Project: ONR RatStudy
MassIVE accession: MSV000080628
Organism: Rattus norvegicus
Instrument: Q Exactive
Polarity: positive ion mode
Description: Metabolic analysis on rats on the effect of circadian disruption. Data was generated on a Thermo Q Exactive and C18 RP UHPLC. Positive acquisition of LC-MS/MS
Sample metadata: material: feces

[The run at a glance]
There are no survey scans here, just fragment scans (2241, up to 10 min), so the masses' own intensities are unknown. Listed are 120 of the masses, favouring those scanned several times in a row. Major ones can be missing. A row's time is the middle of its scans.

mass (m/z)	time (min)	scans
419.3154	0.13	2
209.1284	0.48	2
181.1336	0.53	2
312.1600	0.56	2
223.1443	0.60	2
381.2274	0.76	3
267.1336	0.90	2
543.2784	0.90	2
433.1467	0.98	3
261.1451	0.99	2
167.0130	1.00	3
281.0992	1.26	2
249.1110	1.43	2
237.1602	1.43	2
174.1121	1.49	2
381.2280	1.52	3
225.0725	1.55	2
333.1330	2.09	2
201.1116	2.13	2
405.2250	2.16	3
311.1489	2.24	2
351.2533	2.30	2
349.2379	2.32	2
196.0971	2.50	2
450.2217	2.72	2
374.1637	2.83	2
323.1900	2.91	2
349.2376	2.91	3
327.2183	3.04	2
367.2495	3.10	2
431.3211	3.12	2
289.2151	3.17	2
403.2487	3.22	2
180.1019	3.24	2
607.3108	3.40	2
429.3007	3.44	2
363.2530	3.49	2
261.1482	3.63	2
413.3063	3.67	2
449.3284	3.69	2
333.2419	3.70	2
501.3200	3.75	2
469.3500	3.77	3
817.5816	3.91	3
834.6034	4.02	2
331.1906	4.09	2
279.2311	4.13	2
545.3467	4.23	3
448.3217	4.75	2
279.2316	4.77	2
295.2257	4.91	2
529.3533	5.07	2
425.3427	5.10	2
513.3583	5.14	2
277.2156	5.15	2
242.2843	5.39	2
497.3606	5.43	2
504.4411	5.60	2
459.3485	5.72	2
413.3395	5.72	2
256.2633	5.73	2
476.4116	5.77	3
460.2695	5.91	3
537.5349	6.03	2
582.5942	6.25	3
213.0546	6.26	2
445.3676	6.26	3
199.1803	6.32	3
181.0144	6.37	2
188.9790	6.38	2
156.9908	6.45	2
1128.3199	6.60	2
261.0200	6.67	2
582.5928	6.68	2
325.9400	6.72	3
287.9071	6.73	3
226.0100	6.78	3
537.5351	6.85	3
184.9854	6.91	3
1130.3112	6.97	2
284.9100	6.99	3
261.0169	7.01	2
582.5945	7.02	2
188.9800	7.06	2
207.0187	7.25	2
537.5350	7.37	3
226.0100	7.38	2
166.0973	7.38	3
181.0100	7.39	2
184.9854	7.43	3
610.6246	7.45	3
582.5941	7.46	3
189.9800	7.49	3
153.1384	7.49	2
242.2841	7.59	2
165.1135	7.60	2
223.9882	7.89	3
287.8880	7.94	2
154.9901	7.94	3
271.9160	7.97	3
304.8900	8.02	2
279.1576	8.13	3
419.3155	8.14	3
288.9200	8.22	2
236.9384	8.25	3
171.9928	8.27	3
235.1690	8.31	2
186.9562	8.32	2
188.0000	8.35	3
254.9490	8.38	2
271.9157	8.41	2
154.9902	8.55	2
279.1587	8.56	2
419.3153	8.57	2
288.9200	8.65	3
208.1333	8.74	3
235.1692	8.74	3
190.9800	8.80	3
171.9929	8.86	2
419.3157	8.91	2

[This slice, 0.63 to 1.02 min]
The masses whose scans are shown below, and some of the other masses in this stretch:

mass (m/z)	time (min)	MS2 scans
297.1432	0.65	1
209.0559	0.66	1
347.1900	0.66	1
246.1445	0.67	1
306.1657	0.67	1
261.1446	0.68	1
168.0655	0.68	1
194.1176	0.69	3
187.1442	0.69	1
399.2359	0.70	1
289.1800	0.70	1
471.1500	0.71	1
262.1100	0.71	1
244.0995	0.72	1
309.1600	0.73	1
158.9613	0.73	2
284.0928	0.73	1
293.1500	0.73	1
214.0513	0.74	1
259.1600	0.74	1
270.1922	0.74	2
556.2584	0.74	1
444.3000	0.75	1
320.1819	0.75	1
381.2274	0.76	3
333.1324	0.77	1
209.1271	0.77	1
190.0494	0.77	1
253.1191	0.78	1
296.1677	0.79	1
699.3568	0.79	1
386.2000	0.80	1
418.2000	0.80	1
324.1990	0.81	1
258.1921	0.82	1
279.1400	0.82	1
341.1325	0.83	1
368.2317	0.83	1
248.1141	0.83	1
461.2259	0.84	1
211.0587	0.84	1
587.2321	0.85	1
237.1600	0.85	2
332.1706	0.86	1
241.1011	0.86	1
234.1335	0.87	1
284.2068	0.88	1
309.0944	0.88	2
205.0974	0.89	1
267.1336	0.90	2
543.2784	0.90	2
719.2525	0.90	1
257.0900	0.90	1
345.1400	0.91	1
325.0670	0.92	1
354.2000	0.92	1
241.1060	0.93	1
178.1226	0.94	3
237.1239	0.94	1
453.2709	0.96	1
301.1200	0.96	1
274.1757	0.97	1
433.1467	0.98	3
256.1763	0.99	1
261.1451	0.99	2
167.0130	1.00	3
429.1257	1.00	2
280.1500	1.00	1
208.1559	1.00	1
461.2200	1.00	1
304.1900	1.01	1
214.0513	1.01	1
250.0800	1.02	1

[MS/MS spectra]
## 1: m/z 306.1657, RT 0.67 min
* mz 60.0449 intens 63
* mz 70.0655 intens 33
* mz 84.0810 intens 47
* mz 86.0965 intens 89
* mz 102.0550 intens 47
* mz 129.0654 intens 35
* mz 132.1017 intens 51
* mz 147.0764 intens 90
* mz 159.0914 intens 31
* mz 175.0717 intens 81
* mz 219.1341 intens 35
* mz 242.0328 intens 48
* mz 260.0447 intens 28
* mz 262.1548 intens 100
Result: Ion C12H24N3O6+, likely [M+H]+ of C12H23N3O6; structure open. Likely class: Polypeptides.
Annotated peaks:
- 219.1341 = C9H19N2O4+ loss of C3H5NO2
- 175.0717 = C6H11N2O4+
- 159.0914 = C10H11N2+
- 147.0764 = C5H11N2O3+
- 132.1017 = C6H14NO2+
- 129.0654 = C5H9N2O2+
- 102.0550 = C4H8NO2+
- 86.0965 = C5H12N+
- 84.0810 = C5H10N+
- 70.0655 = C4H8N+
- 60.0449 = C2H6NO+
Chance of each structure for C12H23N3O6 [M+H]+:
- 0.11 Ser-Ser-Ile, CCC(C)C(NC(=O)C(CO)NC(=O)C(N)CO)C(=O)O
- 0.89 other

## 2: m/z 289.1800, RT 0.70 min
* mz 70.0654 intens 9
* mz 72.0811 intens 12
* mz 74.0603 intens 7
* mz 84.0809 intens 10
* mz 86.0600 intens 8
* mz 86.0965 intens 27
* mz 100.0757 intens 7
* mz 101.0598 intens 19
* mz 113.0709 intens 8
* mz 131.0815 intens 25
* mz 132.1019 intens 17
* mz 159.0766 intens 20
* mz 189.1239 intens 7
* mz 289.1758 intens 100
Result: Small ions: 113.0709 C5H9N2O+, 86.0965 C5H12N+, 86.0600 C4H8NO+, 84.0809 C5H10N+, 74.0603 C3H8NO+, 72.0811 C4H10N+, 70.0654 C4H8N+.

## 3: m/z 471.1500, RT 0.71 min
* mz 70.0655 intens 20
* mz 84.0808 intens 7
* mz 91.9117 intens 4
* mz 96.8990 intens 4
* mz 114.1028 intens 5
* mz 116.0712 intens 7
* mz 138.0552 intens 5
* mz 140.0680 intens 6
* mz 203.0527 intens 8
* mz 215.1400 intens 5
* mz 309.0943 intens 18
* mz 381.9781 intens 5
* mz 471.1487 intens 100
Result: Small ions: 138.0552 C7H8NO2+, 116.0712 C5H10NO2+, 84.0808 C5H10N+, 70.0655 C4H8N+.

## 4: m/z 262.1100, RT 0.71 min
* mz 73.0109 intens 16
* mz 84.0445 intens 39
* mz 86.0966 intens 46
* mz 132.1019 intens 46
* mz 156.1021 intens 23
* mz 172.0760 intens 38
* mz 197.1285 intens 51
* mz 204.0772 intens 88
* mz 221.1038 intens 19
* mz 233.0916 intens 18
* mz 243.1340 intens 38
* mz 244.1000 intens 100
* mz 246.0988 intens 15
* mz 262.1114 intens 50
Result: Neutral losses: H2O to 244.1000. Small ions: 156.1021 C8H14NO2+, 86.0966 C5H12N+, 84.0445 C4H6NO+.

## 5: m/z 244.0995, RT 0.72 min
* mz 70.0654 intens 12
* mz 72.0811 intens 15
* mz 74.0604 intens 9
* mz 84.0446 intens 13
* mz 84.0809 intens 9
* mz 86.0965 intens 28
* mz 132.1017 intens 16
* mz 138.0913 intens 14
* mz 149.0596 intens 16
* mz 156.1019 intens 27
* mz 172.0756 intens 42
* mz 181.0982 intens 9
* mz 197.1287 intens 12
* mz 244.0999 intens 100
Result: Tentative formulas, best first: C11H18NO3S+ 0.60. If right, neutral C11H17NO3S, [M+H]+. Assuming C11H18NO3S+: fragments: 172.0756 C11H10NO+, 156.1019 C8H14NO2+, 149.0596 C9H9O2+, 138.0913 C8H12NO+, 132.1017 C6H14NO2+, 86.0965 C5H12N+, 84.0809 C5H10N+, 84.0446 C4H6NO+, 74.0604 C3H8NO+, 72.0811 C4H10N+, 70.0654 C4H8N+.

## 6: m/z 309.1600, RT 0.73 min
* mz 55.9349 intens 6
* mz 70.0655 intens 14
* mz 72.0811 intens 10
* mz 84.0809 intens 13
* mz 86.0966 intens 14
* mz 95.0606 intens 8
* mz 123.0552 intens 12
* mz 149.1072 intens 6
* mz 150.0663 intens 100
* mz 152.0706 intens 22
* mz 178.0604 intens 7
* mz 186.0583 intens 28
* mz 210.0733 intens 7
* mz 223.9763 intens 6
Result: Small ions: 149.1072 C9H13N2+, 95.0606 C5H7N2+, 86.0966 C5H12N+, 84.0809 C5H10N+, 72.0811 C4H10N+, 70.0655 C4H8N+.

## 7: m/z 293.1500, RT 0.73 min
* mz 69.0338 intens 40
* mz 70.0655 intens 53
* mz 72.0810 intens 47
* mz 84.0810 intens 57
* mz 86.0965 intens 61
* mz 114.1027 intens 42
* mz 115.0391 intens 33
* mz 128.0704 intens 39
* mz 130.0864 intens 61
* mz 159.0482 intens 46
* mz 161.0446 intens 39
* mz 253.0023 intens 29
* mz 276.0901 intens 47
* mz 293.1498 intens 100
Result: Small ions: 115.0391 C5H7O3+, 86.0965 C5H12N+, 84.0810 C5H10N+, 72.0810 C4H10N+, 70.0655 C4H8N+, 69.0338 C4H5O+.

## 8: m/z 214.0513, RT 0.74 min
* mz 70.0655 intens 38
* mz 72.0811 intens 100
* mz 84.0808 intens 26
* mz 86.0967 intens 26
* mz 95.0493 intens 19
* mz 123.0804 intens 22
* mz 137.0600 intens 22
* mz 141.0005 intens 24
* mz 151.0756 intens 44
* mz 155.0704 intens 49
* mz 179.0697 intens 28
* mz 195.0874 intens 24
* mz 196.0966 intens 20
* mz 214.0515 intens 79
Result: No annotation.

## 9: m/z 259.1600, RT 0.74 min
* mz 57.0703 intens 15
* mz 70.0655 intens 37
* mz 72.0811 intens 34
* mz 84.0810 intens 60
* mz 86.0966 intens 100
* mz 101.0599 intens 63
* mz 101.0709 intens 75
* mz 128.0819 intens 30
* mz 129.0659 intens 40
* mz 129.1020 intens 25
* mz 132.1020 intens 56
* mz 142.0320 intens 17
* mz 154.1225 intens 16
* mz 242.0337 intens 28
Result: Small ions: 101.0709 C4H9N2O+, 86.0966 C5H12N+, 84.0810 C5H10N+, 72.0811 C4H10N+, 70.0655 C4H8N+, 57.0703 C4H9+.

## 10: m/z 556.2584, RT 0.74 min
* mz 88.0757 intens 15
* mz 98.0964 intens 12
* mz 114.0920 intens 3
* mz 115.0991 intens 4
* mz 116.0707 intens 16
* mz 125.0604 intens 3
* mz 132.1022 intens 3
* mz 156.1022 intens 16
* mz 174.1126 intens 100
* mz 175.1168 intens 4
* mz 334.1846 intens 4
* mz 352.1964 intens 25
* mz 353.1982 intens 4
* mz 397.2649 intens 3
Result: Small ions: 156.1022 C8H14NO2+, 116.0707 C5H10NO2+, 98.0964 C6H12N+, 88.0757 C4H10NO+.

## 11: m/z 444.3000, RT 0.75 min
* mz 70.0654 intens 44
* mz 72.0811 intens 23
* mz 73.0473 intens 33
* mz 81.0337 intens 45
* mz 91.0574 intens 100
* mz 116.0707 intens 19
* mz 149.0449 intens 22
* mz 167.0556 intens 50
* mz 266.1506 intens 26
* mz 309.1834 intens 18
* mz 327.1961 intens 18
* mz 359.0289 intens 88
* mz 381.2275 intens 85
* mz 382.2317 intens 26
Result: Small ions: 116.0707 C5H10NO2+, 81.0337 C5H5O+, 72.0811 C4H10N+, 70.0654 C4H8N+.

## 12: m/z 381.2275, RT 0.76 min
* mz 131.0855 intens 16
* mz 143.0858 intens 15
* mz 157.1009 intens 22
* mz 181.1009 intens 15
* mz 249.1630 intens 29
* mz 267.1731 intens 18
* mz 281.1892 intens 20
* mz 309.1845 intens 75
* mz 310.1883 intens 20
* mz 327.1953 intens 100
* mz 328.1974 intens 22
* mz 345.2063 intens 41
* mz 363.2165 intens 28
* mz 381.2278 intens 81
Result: Neutral losses: H2O to 363.2165, 2 H2O to 345.2063, 3 H2O to 327.1953. Small ions: 157.1009 C12H13+, 143.0858 C11H11+, 131.0855 C10H11+. Tentative formulas, best first: C22H29N4O2+ 0.25.

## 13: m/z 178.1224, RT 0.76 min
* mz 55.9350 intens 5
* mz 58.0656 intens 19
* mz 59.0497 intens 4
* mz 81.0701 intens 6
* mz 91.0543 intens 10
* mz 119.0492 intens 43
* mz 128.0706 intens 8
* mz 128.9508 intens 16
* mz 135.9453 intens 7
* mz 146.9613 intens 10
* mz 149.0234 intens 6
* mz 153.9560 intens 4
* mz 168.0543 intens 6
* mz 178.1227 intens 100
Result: Tentatively trimethyl(phenacyl)azanium, C[N+](C)(C)CC(=O)c1ccccc1 (C11H16NO, [M]+).
Annotated peaks:
- 178.1227 = C11H16NO+ precursor
- 119.0492 = C8H7O+ loss of C3H9N
- 91.0543 = C7H7+ loss of C4H9NO
- 81.0701 = C6H9+ loss of C5H7NO
- 59.0497 = C3H7O+
- 58.0656 = C3H8N+
Chance of each structure for C11H16NO [M]+:
- 0.59 trimethyl(phenacyl)azanium, C[N+](C)(C)CC(=O)c1ccccc1
- 0.41 other

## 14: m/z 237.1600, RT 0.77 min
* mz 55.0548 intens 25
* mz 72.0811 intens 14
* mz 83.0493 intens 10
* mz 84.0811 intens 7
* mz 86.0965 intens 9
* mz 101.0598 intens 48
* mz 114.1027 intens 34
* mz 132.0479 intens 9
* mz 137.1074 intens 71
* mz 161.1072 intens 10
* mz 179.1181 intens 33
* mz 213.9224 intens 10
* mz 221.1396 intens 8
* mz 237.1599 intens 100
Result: Ion C13H21N2O2+, likely [M+H]+ of C13H20N2O2; structure open.
Annotated peaks:
- 237.1599 = C13H21N2O2+ precursor
- 179.1181 = C10H15N2O+ loss of C3H6O
- 161.1072 = C10H13N2+ loss of C3H8O2
- 137.1074 = C8H13N2+
- 101.0598 = C5H9O2+
- 86.0965 = C5H12N+
- 84.0811 = C5H10N+
- 83.0493 = C5H7O+
- 72.0811 = C4H10N+
- 55.0548 = C4H7+

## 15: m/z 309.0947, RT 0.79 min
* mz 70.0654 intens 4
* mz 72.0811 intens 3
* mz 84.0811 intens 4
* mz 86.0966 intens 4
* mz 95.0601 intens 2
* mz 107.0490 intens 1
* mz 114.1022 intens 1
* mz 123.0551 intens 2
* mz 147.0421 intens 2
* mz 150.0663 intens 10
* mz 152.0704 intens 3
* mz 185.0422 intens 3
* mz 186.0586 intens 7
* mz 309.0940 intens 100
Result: Neutral losses: C6H10O5 to 147.0421. Small ions: 114.1022 C5H12N3+, 95.0601 C5H7N2+, 86.0966 C5H12N+, 84.0811 C5H10N+, 72.0811 C4H10N+, 70.0654 C4H8N+.

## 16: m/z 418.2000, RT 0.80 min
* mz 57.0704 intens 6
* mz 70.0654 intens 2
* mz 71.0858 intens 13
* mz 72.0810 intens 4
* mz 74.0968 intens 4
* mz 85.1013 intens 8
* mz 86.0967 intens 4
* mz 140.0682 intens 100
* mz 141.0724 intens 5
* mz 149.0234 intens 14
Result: Small ions: 85.1013 C6H13+, 71.0858 C5H11+, 57.0704 C4H9+.

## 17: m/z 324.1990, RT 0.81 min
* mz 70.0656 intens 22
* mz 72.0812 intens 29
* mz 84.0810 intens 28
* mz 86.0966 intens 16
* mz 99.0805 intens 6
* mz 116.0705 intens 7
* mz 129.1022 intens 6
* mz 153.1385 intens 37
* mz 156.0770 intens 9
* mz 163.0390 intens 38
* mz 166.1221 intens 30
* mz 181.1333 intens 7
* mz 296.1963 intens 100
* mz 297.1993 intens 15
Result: Small ions: 153.1385 C9H17N2+, 116.0705 C5H10NO2+, 86.0966 C5H12N+, 84.0810 C5H10N+, 72.0812 C4H10N+, 70.0656 C4H8N+.

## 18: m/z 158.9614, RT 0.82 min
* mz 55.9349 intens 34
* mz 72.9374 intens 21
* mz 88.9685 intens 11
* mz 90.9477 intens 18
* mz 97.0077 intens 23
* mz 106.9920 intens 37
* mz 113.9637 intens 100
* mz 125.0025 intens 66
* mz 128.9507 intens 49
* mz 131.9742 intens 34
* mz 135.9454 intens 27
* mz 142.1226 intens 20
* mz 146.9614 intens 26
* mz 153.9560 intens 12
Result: Likely salt cluster ion.

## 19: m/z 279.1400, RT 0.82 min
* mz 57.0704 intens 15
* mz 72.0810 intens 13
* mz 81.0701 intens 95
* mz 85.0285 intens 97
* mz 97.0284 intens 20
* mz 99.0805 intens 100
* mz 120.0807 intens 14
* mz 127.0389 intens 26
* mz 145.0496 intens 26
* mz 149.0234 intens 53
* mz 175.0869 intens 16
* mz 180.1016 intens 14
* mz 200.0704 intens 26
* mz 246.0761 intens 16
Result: Small ions: 85.0285 C4H5O2+, 81.0701 C6H9+, 72.0810 C4H10N+, 57.0704 C4H9+.

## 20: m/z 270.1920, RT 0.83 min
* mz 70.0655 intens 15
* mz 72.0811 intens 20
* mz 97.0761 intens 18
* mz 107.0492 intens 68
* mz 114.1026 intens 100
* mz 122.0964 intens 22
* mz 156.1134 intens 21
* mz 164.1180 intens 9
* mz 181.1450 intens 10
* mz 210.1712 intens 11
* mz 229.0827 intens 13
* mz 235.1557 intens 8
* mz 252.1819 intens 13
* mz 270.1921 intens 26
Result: Ion formula probably C12H24N5O2+.
Annotated peaks:
- 270.1921 = C12H24N5O2+ precursor
- 252.1819 = C12H22N5O+ loss of H2O
- 235.1557 = C12H19N4O+ loss of H2O + NH3
- 210.1712 = C10H20N5+ loss of C2H4O2
- 181.1450 = C9H17N4+ loss of C3H7NO2
- 164.1180 = C9H14N3+
- 156.1134 = C7H14N3O+
- 122.0964 = C8H12N+
- 114.1026 = C5H12N3+
- 107.0492 = C7H7O+
- 97.0761 = C5H9N2+
- 72.0811 = C4H10N+
- 70.0655 = C4H8N+
Chance of each structure for C12H23N5O2 [M+H]+:
- 0.10 cyclo(L-Leu-Arg), CC(C)CC1NC(=O)C(CCCNC(=N)N)NC1=O
- 0.90 other

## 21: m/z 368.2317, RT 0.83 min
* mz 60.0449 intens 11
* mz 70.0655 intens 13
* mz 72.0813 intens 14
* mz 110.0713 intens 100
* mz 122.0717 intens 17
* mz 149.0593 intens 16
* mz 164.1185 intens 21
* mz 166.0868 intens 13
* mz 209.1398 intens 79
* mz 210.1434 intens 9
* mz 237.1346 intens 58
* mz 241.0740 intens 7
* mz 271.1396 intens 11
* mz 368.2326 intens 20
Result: Ion C17H30N5O4+, likely [M+H]+ of C17H29N5O4; structure open.
Annotated peaks:
- 368.2326 = C17H30N5O4+ precursor
- 271.1396 = C11H19N4O4+ loss of C6H11N
- 237.1346 = C11H17N4O2+
- 209.1398 = C10H17N4O+
- 166.0868 = C9H12NO2+
- 164.1185 = C9H14N3+
- 149.0593 = C9H9O2+
- 122.0717 = C6H8N3+
- 110.0713 = C5H8N3+
- 72.0813 = C4H10N+
- 70.0655 = C4H8N+
- 60.0449 = C2H6NO+
Chance of each structure for C17H29N5O4 [M+H]+:
- 0.17 CCC(C)C(NC(=O)C(NC(=O)C(N)Cc1cnc[nH]1)C(C)C)C(=O)O
- 0.06 CC(C)CC(NC(=O)C(NC(=O)C(N)Cc1cnc[nH]1)C(C)C)C(=O)O
- 0.77 other

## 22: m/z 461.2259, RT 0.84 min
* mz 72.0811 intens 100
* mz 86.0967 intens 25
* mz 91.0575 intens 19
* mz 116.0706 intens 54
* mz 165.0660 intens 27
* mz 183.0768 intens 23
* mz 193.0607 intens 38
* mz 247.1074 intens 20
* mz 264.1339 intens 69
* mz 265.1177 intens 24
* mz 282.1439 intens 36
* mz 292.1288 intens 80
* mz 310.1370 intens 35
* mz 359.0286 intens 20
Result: Small ions: 116.0706 C5H10NO2+, 86.0967 C5H12N+, 72.0811 C4H10N+.

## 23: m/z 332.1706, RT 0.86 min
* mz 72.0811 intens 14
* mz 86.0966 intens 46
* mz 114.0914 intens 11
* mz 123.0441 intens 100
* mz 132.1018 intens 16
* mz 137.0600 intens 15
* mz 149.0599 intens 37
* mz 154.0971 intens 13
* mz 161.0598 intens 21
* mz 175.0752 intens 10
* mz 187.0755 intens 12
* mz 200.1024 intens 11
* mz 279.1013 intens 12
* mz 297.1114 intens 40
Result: Small ions: 154.0971 C7H12N3O+, 86.0966 C5H12N+, 72.0811 C4H10N+.

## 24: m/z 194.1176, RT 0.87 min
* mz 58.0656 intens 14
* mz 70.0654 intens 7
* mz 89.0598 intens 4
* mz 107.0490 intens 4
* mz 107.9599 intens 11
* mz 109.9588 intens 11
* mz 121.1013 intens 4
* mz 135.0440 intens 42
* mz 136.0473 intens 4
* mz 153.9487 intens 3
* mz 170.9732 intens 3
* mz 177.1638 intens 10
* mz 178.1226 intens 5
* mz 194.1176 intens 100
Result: Ion C11H16NO2+, likely [M+H]+ of C11H15NO2; structure open.
Annotated peaks:
- 194.1176 = C11H16NO2+ precursor
- 135.0440 = C8H7O2+ loss of C3H9N
- 107.0490 = C7H7O+ loss of C4H9NO
- 70.0654 = C4H8N+
- 58.0656 = C3H8N+

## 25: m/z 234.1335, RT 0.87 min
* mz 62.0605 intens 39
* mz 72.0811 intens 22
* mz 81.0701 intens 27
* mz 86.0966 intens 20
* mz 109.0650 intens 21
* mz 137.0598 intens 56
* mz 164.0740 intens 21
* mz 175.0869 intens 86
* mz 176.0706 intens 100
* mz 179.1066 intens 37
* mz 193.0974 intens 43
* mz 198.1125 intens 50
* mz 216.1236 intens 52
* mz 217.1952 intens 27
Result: Ion C10H20NO5+, likely [M+H]+ of C10H19NO5; structure open.
Annotated peaks:
- 216.1236 = C10H18NO4+ loss of H2O
- 198.1125 = C10H16NO3+ loss of 2 H2O
- 137.0598 = C8H9O2+
- 109.0650 = C7H9O+
- 86.0966 = C5H12N+
- 81.0701 = C6H9+
- 72.0811 = C4H10N+
- 62.0605 = C2H8NO+

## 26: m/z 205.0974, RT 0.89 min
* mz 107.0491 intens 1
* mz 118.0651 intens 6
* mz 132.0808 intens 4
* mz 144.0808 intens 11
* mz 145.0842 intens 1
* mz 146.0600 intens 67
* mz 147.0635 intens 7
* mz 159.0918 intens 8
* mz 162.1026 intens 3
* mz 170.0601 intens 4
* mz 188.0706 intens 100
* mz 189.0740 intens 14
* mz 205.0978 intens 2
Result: [M+H]+, C11H12N2O2, NC(Cc1c[nH]c2ccccc12)C(=O)O, Tryptophan [level 2] The isomer O=C(O)CNCc1c[nH]c2ccccc12 fits about as well. (Organoheterocyclic compounds / Indoles and derivatives).
Annotated peaks:
- 205.0978 = C11H13N2O2+ precursor
- 188.0706 = C11H10NO2+ loss of NH3
- 170.0601 = C11H8NO+ loss of H2O + NH3
- 159.0918 = C10H11N2+ loss of CH2O2
- 146.0600 = C9H8NO+ loss of C2H5NO
- 144.0808 = C10H10N+ loss of CH3NO2
- 132.0808 = C9H10N+ loss of C2H3NO2
- 118.0651 = C8H8N+ loss of C3H5NO2

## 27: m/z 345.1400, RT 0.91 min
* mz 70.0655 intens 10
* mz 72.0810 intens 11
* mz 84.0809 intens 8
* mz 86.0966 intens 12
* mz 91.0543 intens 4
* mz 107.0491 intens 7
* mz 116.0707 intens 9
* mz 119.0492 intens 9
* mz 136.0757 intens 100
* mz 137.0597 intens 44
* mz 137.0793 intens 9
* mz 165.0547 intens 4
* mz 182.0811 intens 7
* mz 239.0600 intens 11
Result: Small ions: 116.0707 C5H10NO2+, 86.0966 C5H12N+, 84.0809 C5H10N+, 72.0810 C4H10N+, 70.0655 C4H8N+. Tentative formulas, best first: C13H21N4O7+ 0.12.

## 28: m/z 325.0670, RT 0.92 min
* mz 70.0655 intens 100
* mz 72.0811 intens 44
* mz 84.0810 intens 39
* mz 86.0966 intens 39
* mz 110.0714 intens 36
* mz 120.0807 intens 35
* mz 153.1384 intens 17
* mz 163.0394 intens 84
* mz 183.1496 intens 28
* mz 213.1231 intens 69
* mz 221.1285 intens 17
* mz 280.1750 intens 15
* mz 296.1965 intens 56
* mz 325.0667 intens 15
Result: The ion at 163.0394 would be the monomer if this is a proton-bound dimer. Small ions: 120.0807 C8H10N+, 86.0966 C5H12N+, 84.0810 C5H10N+, 72.0811 C4H10N+, 70.0655 C4H8N+. Tentative formulas, best first: C14H17N2O3S2+ 0.14.

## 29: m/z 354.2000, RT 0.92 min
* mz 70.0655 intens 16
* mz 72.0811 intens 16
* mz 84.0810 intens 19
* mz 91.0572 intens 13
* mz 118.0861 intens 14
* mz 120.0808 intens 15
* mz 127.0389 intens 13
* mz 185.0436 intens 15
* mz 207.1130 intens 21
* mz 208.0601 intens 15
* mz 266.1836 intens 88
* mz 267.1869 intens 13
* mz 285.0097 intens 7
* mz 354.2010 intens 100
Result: Ion C15H29N3NaO5+, likely [M+Na]+ of C15H29N3O5; structure open. This ion alone may not settle the call.
Annotated peaks:
- 354.2010 = C15H29N3NaO5+ precursor
- 266.1836 = C12H25N3NaO2+ loss of C3H4O3
- 185.0436 = C8H9O5+
- 127.0389 = C6H7O3+
- 120.0808 = C8H10N+
- 118.0861 = C5H12NO2+
- 84.0810 = C5H10N+
- 72.0811 = C4H10N+
- 70.0655 = C4H8N+

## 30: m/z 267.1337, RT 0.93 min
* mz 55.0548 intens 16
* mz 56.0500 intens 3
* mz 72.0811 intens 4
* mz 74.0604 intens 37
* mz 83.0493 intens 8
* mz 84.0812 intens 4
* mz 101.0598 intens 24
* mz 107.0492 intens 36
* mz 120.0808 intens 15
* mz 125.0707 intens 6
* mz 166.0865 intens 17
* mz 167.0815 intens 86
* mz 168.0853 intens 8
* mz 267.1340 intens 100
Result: [M+H]+ of C13H18N2O4; a weak lead is H-Thr-Phe-OH, CC(O)C(N)C(=O)NC(Cc1ccccc1)C(=O)O or something close to it. Likely class: Carboxylic acids and derivatives.
Annotated peaks:
- 267.1340 = C13H19N2O4+ precursor
- 167.0815 = C8H11N2O2+
- 166.0865 = C9H12NO2+
- 125.0707 = C6H9N2O+
- 120.0808 = C8H10N+
- 107.0492 = C7H7O+
- 101.0598 = C5H9O2+
- 84.0812 = C5H10N+
- 83.0493 = C5H7O+
- 74.0604 = C3H8NO+
- 72.0811 = C4H10N+
- 56.0500 = C3H6N+
- 55.0548 = C4H7+

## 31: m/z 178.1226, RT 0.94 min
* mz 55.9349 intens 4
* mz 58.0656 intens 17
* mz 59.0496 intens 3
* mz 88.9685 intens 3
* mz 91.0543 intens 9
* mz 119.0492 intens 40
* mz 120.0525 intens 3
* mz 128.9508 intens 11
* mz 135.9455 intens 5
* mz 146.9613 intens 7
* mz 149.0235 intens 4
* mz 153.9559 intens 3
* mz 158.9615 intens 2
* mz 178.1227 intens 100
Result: Tentatively trimethyl(phenacyl)azanium, C[N+](C)(C)CC(=O)c1ccccc1 (C11H16NO, [M]+).
Annotated peaks:
- 178.1227 = C11H16NO+ precursor
- 119.0492 = C8H7O+ loss of C3H9N
- 91.0543 = C7H7+ loss of C4H9NO
- 59.0496 = C3H7O+
- 58.0656 = C3H8N+
Chance of each structure for C11H16NO [M]+:
- 0.61 trimethyl(phenacyl)azanium, C[N+](C)(C)CC(=O)c1ccccc1
- 0.39 other

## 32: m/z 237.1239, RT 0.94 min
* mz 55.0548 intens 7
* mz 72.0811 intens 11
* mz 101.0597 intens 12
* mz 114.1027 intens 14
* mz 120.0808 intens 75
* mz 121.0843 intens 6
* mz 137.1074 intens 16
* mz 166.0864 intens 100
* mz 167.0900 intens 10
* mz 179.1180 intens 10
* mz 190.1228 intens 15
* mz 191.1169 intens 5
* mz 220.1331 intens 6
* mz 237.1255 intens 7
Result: Ion C12H17N2O3+, likely [M+H]+ of C12H16N2O3; structure open. Likely class: Carboxylic acids and derivatives.
Annotated peaks:
- 237.1255 = C12H17N2O3+ precursor
- 191.1169 = C11H15N2O+ loss of CH2O2
- 179.1180 = C10H15N2O+ loss of C2H2O2
- 166.0864 = C9H12NO2+ loss of C3H5NO
- 137.1074 = C8H13N2+
- 120.0808 = C8H10N+
- 101.0597 = C5H9O2+
- 72.0811 = C4H10N+
- 55.0548 = C4H7+

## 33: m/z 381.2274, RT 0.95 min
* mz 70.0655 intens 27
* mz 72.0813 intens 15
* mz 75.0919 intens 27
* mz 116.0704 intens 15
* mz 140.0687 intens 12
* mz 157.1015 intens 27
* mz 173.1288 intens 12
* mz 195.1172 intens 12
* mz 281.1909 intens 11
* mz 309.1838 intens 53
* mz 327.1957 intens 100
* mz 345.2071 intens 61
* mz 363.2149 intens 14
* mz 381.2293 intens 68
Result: Neutral losses: 2 H2O to 345.2071, 3 H2O to 327.1957. Small ions: 157.1015 C12H13+, 116.0704 C5H10NO2+, 75.0919 C3H11N2+, 72.0813 C4H10N+, 70.0655 C4H8N+. Tentative formulas, best first: C22H29N4O2+ 0.32.

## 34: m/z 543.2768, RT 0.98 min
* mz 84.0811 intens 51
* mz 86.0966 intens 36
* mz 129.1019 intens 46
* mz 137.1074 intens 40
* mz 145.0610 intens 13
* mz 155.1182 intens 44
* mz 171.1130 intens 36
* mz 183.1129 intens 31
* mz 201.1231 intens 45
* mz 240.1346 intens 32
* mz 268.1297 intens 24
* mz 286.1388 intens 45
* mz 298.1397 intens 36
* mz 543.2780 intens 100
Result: Small ions: 155.1182 C8H15N2O+, 137.1074 C8H13N2+, 86.0966 C5H12N+, 84.0811 C5H10N+.

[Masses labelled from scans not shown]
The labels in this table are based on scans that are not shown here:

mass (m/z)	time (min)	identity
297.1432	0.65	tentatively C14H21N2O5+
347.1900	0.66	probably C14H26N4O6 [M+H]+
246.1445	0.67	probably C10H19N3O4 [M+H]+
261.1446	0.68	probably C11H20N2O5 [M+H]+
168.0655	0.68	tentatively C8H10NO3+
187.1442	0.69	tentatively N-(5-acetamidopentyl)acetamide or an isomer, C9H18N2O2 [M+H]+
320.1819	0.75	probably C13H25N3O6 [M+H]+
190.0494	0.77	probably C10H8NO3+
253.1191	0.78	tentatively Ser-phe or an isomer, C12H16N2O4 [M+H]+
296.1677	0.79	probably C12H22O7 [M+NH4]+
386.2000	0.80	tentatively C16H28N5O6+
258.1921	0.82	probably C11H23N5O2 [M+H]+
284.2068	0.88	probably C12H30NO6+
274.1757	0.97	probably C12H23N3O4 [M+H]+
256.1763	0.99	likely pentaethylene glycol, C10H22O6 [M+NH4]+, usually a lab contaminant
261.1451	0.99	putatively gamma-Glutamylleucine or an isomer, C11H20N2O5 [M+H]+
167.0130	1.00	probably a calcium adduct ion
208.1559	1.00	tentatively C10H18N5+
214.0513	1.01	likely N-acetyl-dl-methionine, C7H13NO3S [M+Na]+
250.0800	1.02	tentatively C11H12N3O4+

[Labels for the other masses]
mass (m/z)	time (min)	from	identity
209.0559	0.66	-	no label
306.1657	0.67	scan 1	probably C12H23N3O6 [M+H]+
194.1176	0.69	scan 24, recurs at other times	probably C11H15NO2 [M+H]+ (perhaps background, or a peak's tail)
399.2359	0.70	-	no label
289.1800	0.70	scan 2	no label
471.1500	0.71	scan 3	no label
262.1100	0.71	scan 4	no label
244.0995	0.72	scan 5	no label
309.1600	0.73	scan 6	no label
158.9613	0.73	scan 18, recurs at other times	probably a salt cluster ion (perhaps background, or a peak's tail)
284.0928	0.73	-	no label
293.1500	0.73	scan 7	no label
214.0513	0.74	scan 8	no label
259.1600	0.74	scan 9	no label
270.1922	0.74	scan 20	tentatively C12H24N5O2+
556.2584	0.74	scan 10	no label
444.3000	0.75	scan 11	no label
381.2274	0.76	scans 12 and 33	no label
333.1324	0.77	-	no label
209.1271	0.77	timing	probably [M+Na]+ of the molecule that gives 187.1442 (tentatively N-(5-acetamidopentyl)acetamide or an isomer)
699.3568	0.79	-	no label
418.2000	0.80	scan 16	no label
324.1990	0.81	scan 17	no label
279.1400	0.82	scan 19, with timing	probably [M+H]+ of the molecule that gives 296.1677 (C12H22O7)
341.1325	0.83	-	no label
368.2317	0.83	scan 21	probably C17H29N5O4 [M+H]+
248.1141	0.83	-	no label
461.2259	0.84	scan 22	no label
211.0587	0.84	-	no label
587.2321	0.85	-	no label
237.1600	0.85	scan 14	probably C13H20N2O2 [M+H]+
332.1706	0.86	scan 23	no label
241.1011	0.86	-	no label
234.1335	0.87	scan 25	probably C10H19NO5 [M+H]+
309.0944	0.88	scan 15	no label
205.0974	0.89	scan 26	putatively Tryptophan or an isomer, C11H12N2O2 [M+H]+
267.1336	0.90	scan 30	tentatively H-Thr-Phe-OH or an isomer, C13H18N2O4 [M+H]+
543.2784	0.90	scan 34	no label
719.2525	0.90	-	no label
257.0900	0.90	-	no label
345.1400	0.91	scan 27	no label
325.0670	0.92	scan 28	no label
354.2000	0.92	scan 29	probably C15H29N3O5 [M+Na]+
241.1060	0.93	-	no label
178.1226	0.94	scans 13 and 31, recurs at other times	tentatively trimethyl(phenacyl)azanium, C11H16NO [M]+ (perhaps background, or a peak's tail)
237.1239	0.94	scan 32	probably C12H16N2O3 [M+H]+
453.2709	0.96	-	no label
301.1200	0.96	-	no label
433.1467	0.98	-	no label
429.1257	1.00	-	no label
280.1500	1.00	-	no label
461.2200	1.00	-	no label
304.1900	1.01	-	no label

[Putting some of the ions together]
- At 0.69 min, 2 masses probably come from one molecule, tentatively N-(5-acetamidopentyl)acetamide or an isomer (C9H18N2O2): 187.1442 [M+H]+ and 209.1271 [M+Na]+.
- At 0.79 min, 2 masses probably come from one molecule, C12H22O7: 296.1677 [M+NH4]+ and 279.1400 [M+H]+.